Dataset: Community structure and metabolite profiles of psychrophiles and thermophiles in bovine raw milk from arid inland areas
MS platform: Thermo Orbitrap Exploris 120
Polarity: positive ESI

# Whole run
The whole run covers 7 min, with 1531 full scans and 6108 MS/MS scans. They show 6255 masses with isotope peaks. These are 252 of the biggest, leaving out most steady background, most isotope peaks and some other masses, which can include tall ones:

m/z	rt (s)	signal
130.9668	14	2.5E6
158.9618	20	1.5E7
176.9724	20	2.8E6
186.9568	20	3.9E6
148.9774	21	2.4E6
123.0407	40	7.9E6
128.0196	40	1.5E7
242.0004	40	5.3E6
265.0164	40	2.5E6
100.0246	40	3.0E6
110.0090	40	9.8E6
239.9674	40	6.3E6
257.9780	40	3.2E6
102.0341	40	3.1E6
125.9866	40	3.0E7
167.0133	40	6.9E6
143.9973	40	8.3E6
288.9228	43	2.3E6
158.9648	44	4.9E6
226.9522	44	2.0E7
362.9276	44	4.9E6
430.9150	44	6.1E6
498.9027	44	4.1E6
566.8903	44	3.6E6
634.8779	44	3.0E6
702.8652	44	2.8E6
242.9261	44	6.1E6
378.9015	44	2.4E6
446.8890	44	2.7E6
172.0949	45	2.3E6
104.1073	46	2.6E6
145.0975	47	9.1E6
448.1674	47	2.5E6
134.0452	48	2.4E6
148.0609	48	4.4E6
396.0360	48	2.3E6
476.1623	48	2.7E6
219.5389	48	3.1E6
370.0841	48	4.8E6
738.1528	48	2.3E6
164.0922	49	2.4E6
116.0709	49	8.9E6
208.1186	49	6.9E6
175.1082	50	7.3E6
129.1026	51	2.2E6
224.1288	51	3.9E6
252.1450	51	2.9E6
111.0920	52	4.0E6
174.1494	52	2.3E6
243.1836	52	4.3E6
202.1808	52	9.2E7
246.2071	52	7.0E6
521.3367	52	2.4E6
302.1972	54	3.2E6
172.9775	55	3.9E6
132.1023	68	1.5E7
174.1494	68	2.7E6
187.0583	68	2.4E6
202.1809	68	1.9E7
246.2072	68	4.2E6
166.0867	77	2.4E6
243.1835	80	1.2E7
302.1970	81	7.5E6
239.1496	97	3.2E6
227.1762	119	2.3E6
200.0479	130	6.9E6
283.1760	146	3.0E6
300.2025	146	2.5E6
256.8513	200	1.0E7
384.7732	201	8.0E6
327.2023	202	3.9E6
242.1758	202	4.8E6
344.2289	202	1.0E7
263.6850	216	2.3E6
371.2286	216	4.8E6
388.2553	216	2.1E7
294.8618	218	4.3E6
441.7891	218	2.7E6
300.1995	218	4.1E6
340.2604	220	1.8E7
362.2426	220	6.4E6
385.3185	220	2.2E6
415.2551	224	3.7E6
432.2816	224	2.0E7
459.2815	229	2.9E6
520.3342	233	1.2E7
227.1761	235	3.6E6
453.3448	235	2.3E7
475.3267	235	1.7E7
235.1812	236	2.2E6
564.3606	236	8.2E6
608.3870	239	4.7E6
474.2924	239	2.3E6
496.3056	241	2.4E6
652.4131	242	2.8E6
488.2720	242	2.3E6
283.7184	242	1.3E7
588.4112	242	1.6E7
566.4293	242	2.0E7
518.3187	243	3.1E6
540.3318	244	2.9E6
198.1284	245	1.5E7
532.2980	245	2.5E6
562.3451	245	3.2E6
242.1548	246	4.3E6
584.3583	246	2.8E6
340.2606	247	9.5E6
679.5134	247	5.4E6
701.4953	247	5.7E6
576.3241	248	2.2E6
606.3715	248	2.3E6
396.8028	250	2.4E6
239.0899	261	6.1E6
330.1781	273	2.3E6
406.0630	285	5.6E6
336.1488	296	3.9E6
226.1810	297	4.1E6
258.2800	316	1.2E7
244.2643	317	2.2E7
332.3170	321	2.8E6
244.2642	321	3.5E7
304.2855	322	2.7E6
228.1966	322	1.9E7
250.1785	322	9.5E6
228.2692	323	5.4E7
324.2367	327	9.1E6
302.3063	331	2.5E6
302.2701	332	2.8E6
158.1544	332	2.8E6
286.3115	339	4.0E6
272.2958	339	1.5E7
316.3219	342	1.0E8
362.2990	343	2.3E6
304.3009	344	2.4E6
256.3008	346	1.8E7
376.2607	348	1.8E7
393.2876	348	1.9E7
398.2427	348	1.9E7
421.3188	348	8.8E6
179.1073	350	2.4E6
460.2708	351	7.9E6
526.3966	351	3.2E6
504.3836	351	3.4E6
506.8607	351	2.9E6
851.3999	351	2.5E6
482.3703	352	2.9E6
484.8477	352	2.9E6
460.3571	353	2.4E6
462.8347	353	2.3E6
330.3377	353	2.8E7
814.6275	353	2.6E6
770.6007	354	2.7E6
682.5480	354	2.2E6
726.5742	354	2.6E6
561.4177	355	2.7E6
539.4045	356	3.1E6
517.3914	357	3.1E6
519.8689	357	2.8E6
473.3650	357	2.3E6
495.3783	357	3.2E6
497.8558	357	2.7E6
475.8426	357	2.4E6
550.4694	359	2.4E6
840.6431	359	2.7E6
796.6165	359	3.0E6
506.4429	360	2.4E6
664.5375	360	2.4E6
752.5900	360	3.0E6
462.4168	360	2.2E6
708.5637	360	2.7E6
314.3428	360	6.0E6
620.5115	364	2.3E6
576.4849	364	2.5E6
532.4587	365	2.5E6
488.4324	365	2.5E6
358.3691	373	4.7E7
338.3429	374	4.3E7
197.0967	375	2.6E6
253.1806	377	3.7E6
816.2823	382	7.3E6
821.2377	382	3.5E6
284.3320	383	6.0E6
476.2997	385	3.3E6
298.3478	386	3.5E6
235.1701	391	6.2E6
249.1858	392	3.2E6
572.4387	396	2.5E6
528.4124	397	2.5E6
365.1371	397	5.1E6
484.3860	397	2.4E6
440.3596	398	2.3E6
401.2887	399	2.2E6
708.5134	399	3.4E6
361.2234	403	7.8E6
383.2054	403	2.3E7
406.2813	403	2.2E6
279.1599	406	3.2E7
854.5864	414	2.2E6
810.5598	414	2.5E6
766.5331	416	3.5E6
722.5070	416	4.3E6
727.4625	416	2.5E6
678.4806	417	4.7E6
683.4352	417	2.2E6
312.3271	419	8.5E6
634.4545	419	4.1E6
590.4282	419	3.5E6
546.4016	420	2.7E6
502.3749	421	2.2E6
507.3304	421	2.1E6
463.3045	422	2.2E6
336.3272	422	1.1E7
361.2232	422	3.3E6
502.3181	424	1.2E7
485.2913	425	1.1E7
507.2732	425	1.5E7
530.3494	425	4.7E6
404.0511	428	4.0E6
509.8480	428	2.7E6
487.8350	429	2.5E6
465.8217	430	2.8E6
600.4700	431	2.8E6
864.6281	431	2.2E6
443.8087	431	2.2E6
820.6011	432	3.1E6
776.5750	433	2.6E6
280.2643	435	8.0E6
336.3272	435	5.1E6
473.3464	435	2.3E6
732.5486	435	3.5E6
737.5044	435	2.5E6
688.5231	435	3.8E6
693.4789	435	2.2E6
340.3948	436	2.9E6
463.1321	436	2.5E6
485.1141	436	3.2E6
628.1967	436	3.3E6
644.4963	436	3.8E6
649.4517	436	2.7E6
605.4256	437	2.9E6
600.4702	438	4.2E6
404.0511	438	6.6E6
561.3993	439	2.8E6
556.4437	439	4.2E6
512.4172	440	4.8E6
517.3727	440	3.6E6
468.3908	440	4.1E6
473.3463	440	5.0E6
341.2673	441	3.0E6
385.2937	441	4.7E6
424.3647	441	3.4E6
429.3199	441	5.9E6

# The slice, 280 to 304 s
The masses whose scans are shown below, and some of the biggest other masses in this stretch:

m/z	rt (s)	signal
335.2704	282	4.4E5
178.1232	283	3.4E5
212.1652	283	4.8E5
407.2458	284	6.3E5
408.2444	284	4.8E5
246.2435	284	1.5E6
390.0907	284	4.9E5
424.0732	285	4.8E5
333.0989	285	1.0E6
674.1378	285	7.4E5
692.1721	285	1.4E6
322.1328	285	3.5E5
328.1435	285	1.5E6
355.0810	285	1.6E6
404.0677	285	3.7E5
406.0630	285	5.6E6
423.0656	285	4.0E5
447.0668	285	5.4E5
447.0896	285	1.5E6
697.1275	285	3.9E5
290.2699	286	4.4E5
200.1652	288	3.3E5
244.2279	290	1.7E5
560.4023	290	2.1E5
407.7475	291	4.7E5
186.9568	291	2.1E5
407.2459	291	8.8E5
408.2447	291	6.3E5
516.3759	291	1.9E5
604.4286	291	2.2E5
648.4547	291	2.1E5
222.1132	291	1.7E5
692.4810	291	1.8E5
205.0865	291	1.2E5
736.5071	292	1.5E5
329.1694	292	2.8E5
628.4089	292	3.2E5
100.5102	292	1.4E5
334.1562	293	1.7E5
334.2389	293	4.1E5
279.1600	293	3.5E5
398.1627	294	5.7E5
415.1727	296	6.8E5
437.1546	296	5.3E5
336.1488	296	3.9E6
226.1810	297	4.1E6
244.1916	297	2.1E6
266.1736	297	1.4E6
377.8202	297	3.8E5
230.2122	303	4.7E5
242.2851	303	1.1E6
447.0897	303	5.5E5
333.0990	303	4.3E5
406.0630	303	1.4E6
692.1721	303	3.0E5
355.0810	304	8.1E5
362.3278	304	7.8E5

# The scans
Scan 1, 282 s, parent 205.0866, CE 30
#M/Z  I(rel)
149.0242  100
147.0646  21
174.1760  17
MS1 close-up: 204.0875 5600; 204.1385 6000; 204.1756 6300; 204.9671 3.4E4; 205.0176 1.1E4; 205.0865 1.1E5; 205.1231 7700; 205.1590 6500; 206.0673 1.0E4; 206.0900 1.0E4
Ion formula probably C12H13O3+. Confidence 0.64.
Candidates for C12H14O4 [M+H-H2O]+, with the chance of each:
  Monobutyl phthalate, CCCCOC(=O)c1ccccc1C(=O)O (13%)
  something else (87%)
Peaks:
  149.0242 = C8H5O3+ (C4H8 lost)

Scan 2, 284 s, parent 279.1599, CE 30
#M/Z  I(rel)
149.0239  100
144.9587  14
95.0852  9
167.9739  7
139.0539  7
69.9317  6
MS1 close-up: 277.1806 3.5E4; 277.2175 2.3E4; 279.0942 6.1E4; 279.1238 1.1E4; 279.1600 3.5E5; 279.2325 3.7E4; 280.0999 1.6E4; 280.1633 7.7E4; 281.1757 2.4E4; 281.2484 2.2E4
Ion C16H23O4+, likely [M+H]+ of C16H22O4; structure open. Confidence 0.96. Class: Benzene and substituted derivatives.
Peaks:
  95.0852 = C7H11+ (C9H12O4 lost)
  139.0539 = C11H7+
  149.0239 = C8H5O3+ (C8H18O lost)

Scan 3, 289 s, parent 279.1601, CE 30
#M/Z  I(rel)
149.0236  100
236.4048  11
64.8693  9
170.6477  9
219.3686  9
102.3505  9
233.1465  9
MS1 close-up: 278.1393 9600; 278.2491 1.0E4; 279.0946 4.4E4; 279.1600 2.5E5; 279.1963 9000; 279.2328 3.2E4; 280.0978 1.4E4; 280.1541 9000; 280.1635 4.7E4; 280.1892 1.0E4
Composition C16H23O4+; not identified further. Confidence 0.98. Class: Benzene and substituted derivatives. This scan alone may not settle the call.
Peaks:
  149.0236 = C8H5O3+ (C8H18O lost)

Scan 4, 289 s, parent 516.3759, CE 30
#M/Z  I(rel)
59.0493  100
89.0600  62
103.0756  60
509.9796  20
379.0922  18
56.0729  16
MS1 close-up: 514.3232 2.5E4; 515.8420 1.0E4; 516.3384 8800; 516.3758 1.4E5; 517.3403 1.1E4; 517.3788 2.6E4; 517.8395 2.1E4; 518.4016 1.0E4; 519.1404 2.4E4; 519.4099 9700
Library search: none. No formula scored well. Small ions: 103.0756 C5H11O2+, 89.0600 C4H9O2+, 59.0493 C3H7O+. Possible markers: 89.0600 (polyethylene glycol unit).

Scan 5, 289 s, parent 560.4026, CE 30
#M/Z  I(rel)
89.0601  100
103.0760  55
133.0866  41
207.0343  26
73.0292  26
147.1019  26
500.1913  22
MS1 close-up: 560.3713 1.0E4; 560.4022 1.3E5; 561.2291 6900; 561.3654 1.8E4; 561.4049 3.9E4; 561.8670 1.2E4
Ion formula probably C26H58NO11+. Confidence 0.71.
Peaks:
  73.0292 = C3H5O2+
  89.0601 = C4H9O2+
  103.0760 = C5H11O2+
  133.0866 = C6H13O3+
  147.1019 = C7H15O3+

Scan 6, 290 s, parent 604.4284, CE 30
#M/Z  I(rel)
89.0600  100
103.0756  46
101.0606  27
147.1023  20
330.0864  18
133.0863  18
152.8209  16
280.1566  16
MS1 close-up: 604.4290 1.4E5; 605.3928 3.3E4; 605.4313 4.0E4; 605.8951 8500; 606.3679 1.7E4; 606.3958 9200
Ion C28H62NO12+, likely [M+NH4]+ of C28H58O12; structure open. Confidence 0.89. Class: Organooxygen compounds.
Peaks:
  89.0600 = C4H9O2+
  101.0606 = C5H9O2+
  103.0756 = C5H11O2+
  133.0863 = C6H13O3+
  147.1023 = C7H15O3+

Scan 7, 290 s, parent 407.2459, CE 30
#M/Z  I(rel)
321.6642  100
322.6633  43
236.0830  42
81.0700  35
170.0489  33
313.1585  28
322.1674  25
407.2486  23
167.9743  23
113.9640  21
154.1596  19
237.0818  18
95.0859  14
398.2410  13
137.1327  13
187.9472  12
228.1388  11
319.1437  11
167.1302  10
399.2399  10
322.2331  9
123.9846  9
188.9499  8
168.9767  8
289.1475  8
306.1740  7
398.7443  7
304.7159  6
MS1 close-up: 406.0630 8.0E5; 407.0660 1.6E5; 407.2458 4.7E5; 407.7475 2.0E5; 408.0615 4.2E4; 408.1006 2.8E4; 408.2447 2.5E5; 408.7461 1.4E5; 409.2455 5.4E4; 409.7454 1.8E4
Reads as multiply charged ion. This ion alone may not settle the call. Confidence 0.90.

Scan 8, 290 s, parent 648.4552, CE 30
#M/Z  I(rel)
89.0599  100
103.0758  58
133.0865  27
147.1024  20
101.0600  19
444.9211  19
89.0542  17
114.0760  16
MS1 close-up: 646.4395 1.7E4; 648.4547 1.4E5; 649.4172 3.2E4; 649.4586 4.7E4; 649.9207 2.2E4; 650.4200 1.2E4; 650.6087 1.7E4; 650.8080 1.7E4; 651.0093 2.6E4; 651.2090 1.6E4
Ion C30H66NO13+, likely [M+NH4]+ of C30H62O13; structure open. Confidence 0.83. Class: Organooxygen compounds.
Peaks:
  89.0599 = C4H9O2+
  101.0600 = C5H9O2+
  103.0758 = C5H11O2+
  133.0865 = C6H13O3+
  147.1024 = C7H15O3+

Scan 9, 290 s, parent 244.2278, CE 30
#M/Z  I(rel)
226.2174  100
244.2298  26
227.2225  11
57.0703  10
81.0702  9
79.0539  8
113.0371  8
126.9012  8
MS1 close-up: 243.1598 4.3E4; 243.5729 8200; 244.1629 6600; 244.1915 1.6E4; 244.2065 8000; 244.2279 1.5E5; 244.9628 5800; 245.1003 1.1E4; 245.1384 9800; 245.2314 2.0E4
Ion C14H30NO2+, likely [M+H]+ of C14H29NO2; structure open. Confidence 0.90.
Peaks:
  57.0703 = C4H9+ (C10H21NO2 lost)
  79.0539 = C6H7+
  81.0702 = C6H9+
  226.2174 = C14H28NO+ (H2O lost)
  244.2298 = C14H30NO2+ precursor

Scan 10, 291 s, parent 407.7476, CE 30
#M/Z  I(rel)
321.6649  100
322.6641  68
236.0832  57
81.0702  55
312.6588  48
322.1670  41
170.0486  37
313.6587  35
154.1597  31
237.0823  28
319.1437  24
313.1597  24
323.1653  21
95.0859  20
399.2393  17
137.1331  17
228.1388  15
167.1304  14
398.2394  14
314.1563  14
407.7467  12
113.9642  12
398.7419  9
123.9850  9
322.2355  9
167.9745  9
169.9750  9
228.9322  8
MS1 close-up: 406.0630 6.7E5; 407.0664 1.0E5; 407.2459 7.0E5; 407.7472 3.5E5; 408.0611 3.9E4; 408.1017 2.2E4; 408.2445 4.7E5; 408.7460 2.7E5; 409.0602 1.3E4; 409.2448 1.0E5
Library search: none. No formula scored well. Small ions: 154.1597 C10H20N+, 137.1331 C10H17+, 95.0859 C7H11+, 81.0702 C6H9+. The spectrum may be mixed.

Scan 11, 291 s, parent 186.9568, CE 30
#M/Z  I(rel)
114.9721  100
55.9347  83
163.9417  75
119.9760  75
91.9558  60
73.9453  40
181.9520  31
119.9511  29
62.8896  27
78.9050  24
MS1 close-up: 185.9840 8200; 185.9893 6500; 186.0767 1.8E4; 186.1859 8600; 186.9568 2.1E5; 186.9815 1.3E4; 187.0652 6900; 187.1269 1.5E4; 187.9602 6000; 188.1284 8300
Reads as inorganic or metal-containing ion. Confidence 0.80.

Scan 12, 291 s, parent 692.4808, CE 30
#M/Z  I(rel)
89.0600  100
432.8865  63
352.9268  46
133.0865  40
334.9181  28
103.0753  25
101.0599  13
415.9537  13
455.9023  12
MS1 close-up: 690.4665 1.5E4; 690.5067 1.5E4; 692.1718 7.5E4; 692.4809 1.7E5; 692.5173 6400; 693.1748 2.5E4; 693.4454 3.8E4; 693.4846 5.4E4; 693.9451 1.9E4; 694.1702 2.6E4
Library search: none. No formula scored well. Small ions: 133.0865 C6H13O3+, 103.0753 C5H11O2+, 101.0599 C5H9O2+, 89.0600 C4H9O2+. Possible markers: 133.0865 (polyethylene glycol unit), 89.0600 (polyethylene glycol unit).

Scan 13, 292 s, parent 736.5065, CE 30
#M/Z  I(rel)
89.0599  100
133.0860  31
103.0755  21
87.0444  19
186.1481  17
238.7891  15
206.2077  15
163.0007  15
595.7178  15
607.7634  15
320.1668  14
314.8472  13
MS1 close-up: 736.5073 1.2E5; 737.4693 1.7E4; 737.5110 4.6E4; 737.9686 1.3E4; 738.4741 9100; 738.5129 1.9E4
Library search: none. No formula scored well. Small ions: 133.0860 C6H13O3+, 103.0755 C5H11O2+, 89.0599 C4H9O2+, 87.0444 C4H7O2+. Possible markers: 133.0860 (polyethylene glycol unit), 89.0599 (polyethylene glycol unit).

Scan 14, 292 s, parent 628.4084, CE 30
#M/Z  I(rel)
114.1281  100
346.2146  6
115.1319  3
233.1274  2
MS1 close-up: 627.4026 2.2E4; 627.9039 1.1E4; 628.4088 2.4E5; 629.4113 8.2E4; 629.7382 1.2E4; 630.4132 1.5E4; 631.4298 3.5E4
Ion C34H54N5O6+, likely [M+H]+ of C34H53N5O6; structure open. Confidence 0.99. Class: Carboxylic acids and derivatives.
Candidates for C34H53N5O6 [M+H]+, with the chance of each:
  CCC(C)C1NC(=O)C2C(CCN2C(=O)C(NC(=O)C(C(C)CC)N(C)C)C(C)CC)Oc2ccc(OC)c(c2)C=CNC1=O (13%)
  CCC(C)C1NC(=O)C2C(CCN2C(=O)C(NC(=O)C(N(C)C)C(C)(C)C)C(C)CC)Oc2ccc(OC)c(c2)C=CNC1=O (4%)
  CCC(C)C1NC(=O)C2C(CCN2C(=O)C(NC(=O)C(CC(C)C)N(C)C)C(C)CC)Oc2ccc(OC)c(c2)C=CNC1=O (3%)
  something else (80%)
Peaks:
  114.1281 = C7H16N+

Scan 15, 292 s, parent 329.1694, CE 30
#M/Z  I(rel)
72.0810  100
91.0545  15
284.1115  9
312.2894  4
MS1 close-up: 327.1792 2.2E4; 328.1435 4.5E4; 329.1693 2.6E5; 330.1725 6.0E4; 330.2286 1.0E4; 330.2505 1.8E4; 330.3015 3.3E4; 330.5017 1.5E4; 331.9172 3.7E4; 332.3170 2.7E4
Ion C19H25N2OS+, likely [M+H]+ of C19H24N2OS; structure open. Confidence 0.86.
Peaks:
  72.0810 = C4H10N+
  91.0545 = C7H7+
  284.1115 = C17H18NOS+ (C2H7N lost)

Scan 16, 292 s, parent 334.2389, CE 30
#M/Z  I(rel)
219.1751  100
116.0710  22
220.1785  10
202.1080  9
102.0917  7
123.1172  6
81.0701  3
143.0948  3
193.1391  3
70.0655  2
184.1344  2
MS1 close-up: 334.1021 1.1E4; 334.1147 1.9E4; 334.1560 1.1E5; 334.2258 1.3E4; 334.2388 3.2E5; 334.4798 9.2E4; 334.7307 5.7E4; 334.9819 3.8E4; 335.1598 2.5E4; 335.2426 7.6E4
Ion C20H32NO3+, likely [M+H]+ of C20H31NO3; structure open. Confidence 0.89. The spectrum may be mixed.
Candidates for C20H31NO3 [M+H]+, with the chance of each:
  CC(C)(C)c1cc(CN2CCCC2C(=O)O)cc(C(C)(C)C)c1O (in silico) (17%)
  CC(C)(C)c1cc(CN2CCCC2C(=O)O)c(O)c(C(C)(C)C)c1 (4%)
  something else (79%)
Peaks:
  102.0917 = C5H12NO+
  116.0710 = C5H10NO2+
  123.1172 = C9H15+
  219.1751 = C15H23O+ (C5H9NO2 lost)

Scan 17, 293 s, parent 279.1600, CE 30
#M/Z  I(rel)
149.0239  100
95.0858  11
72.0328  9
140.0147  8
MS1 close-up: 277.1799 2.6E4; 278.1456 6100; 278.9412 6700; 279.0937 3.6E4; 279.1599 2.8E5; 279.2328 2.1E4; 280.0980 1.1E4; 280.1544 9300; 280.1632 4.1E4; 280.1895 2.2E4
Ion C16H23O4+, likely [M+H]+ of C16H22O4; structure open. Confidence 0.85. Class: Benzene and substituted derivatives.
Peaks:
  95.0858 = C7H11+ (C9H12O4 lost)
  149.0239 = C8H5O3+ (C8H18O lost)

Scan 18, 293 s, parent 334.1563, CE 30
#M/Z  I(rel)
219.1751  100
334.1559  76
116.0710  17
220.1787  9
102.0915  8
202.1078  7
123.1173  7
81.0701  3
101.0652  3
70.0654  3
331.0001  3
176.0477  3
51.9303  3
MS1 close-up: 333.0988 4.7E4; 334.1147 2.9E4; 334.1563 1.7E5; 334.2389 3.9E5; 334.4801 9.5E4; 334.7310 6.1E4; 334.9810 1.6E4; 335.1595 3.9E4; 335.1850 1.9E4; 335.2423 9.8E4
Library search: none. No formula scored well. Small ions: 123.1173 C9H15+, 116.0710 C5H10NO2+, 102.0915 C5H12NO+. The spectrum may be mixed.

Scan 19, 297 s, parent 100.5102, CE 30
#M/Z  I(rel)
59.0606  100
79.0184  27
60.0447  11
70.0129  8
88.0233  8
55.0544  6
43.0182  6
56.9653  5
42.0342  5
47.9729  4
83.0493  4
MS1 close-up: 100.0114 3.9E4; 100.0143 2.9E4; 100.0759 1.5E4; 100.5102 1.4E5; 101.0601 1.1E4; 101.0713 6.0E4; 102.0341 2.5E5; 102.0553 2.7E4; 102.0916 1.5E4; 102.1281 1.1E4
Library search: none. No formula scored well. The spectrum may be mixed.

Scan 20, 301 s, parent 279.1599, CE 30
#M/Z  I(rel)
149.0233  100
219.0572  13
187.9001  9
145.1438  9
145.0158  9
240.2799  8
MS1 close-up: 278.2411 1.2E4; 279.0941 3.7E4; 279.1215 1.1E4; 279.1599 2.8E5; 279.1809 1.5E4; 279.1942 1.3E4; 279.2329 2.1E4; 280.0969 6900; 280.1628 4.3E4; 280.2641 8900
Composition C16H23O4+; not identified further. Confidence 0.98. Class: Benzene and substituted derivatives.
Candidates for C16H22O4 [M+H]+, with the chance of each:
  Dibutyl phthalate, CCCCOC(=O)c1ccccc1C(=O)OCCCC (21%)
  Diisobutyl phthalate, CC(C)COC(=O)c1ccccc1C(=O)OCC(C)C (5%)
  Octyl hydrogen phthalate, CCCCCCCCOC(=O)c1ccccc1C(=O)O (4%)
  something else (70%)
Peaks:
  149.0233 = C8H5O3+ (C8H18O lost)

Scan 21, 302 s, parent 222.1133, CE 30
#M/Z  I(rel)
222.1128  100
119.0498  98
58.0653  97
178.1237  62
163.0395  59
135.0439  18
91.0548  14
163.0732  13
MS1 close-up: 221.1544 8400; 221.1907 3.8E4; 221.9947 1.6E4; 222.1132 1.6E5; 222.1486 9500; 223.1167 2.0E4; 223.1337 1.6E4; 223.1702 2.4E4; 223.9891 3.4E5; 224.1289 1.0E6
Composition C12H16NO3+; not identified further. Confidence 1.00.
Candidates for C12H16NO3 [M]+, with the chance of each:
  C[N+](C)(C)CC(=O)c1ccc(C(=O)O)cc1 (in silico) (9%)
  C[N+](C)(C)C(C(=O)O)C(=O)c1ccccc1 (in silico) (7%)
  something else (84%)
Peaks:
  58.0653 = C3H8N+ (C9H8O3 lost)
  91.0548 = C7H7+ (C5H9NO3 lost)
  119.0498 = C8H7O+ (C4H9NO2 lost)
  135.0439 = C8H7O2+ (C4H9NO lost)
  163.0395 = C9H7O3+ (C3H9N lost)
  178.1237 = C11H16NO+ (CO2 lost)
  222.1128 = C12H16NO3+ precursor

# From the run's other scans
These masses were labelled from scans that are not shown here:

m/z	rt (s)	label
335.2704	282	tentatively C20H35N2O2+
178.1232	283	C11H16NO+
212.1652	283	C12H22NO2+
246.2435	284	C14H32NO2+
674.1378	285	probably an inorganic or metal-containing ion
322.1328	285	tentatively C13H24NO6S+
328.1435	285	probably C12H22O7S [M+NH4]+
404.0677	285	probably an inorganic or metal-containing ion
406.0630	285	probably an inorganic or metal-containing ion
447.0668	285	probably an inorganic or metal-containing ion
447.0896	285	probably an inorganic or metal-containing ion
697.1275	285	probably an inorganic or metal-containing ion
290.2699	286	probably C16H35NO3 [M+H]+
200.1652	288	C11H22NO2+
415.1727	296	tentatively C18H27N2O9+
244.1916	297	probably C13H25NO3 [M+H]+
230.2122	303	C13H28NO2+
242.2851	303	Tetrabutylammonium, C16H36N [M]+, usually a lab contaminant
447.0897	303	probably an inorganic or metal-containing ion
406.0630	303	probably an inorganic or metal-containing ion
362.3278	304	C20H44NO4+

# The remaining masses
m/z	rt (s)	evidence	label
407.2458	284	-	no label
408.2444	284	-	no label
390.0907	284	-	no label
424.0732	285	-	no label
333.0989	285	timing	probably [M+Na]+ of the molecule that gives 328.1435 (C12H22O7S)
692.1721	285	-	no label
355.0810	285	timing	probably [M+2Na-H]+ of the molecule that gives 328.1435 (C12H22O7S)
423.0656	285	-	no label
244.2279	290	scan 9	probably C14H29NO2 [M+H]+
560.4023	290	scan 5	tentatively C26H58NO11+
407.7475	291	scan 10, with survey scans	probably an isotope peak of 407.2459
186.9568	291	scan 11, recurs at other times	probably an inorganic or metal-containing ion (perhaps background, or a peak's tail)
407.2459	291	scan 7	probably a multiply charged ion
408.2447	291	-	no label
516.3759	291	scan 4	no label
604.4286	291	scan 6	probably C28H58O12 [M+NH4]+
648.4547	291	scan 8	probably C30H62O13 [M+NH4]+
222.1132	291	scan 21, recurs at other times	C12H16NO3+ (perhaps background, or a peak's tail)
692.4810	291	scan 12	no label
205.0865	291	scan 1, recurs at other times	tentatively C12H13O3+ (perhaps background, or a peak's tail)
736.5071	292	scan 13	no label
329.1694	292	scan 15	probably C19H24N2OS [M+H]+
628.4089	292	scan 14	probably C34H53N5O6 [M+H]+
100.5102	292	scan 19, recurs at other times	no label (perhaps background, or a peak's tail)
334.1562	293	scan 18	no label
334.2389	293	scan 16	probably C20H31NO3 [M+H]+ (the spectrum may be mixed)
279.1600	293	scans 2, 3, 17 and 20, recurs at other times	probably C16H22O4 [M+H]+ (perhaps background, or a peak's tail)
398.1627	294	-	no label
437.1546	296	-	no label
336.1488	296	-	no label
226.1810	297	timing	probably [M+H-H2O]+ of the molecule that gives 244.1916 (C13H25NO3)
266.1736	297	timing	probably [M+Na]+ of the molecule that gives 244.1916 (C13H25NO3)
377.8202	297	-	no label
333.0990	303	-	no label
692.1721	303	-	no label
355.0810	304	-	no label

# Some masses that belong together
- At 285 s, 3 masses probably come from one molecule, C12H22O7S: 328.1435 [M+NH4]+, 333.0989 [M+Na]+ and 355.0810 [M+2Na-H]+.
- At 297 s, 3 masses probably come from one molecule, C13H25NO3: 244.1916 [M+H]+, 266.1736 [M+Na]+ and 226.1810 [M+H-H2O]+.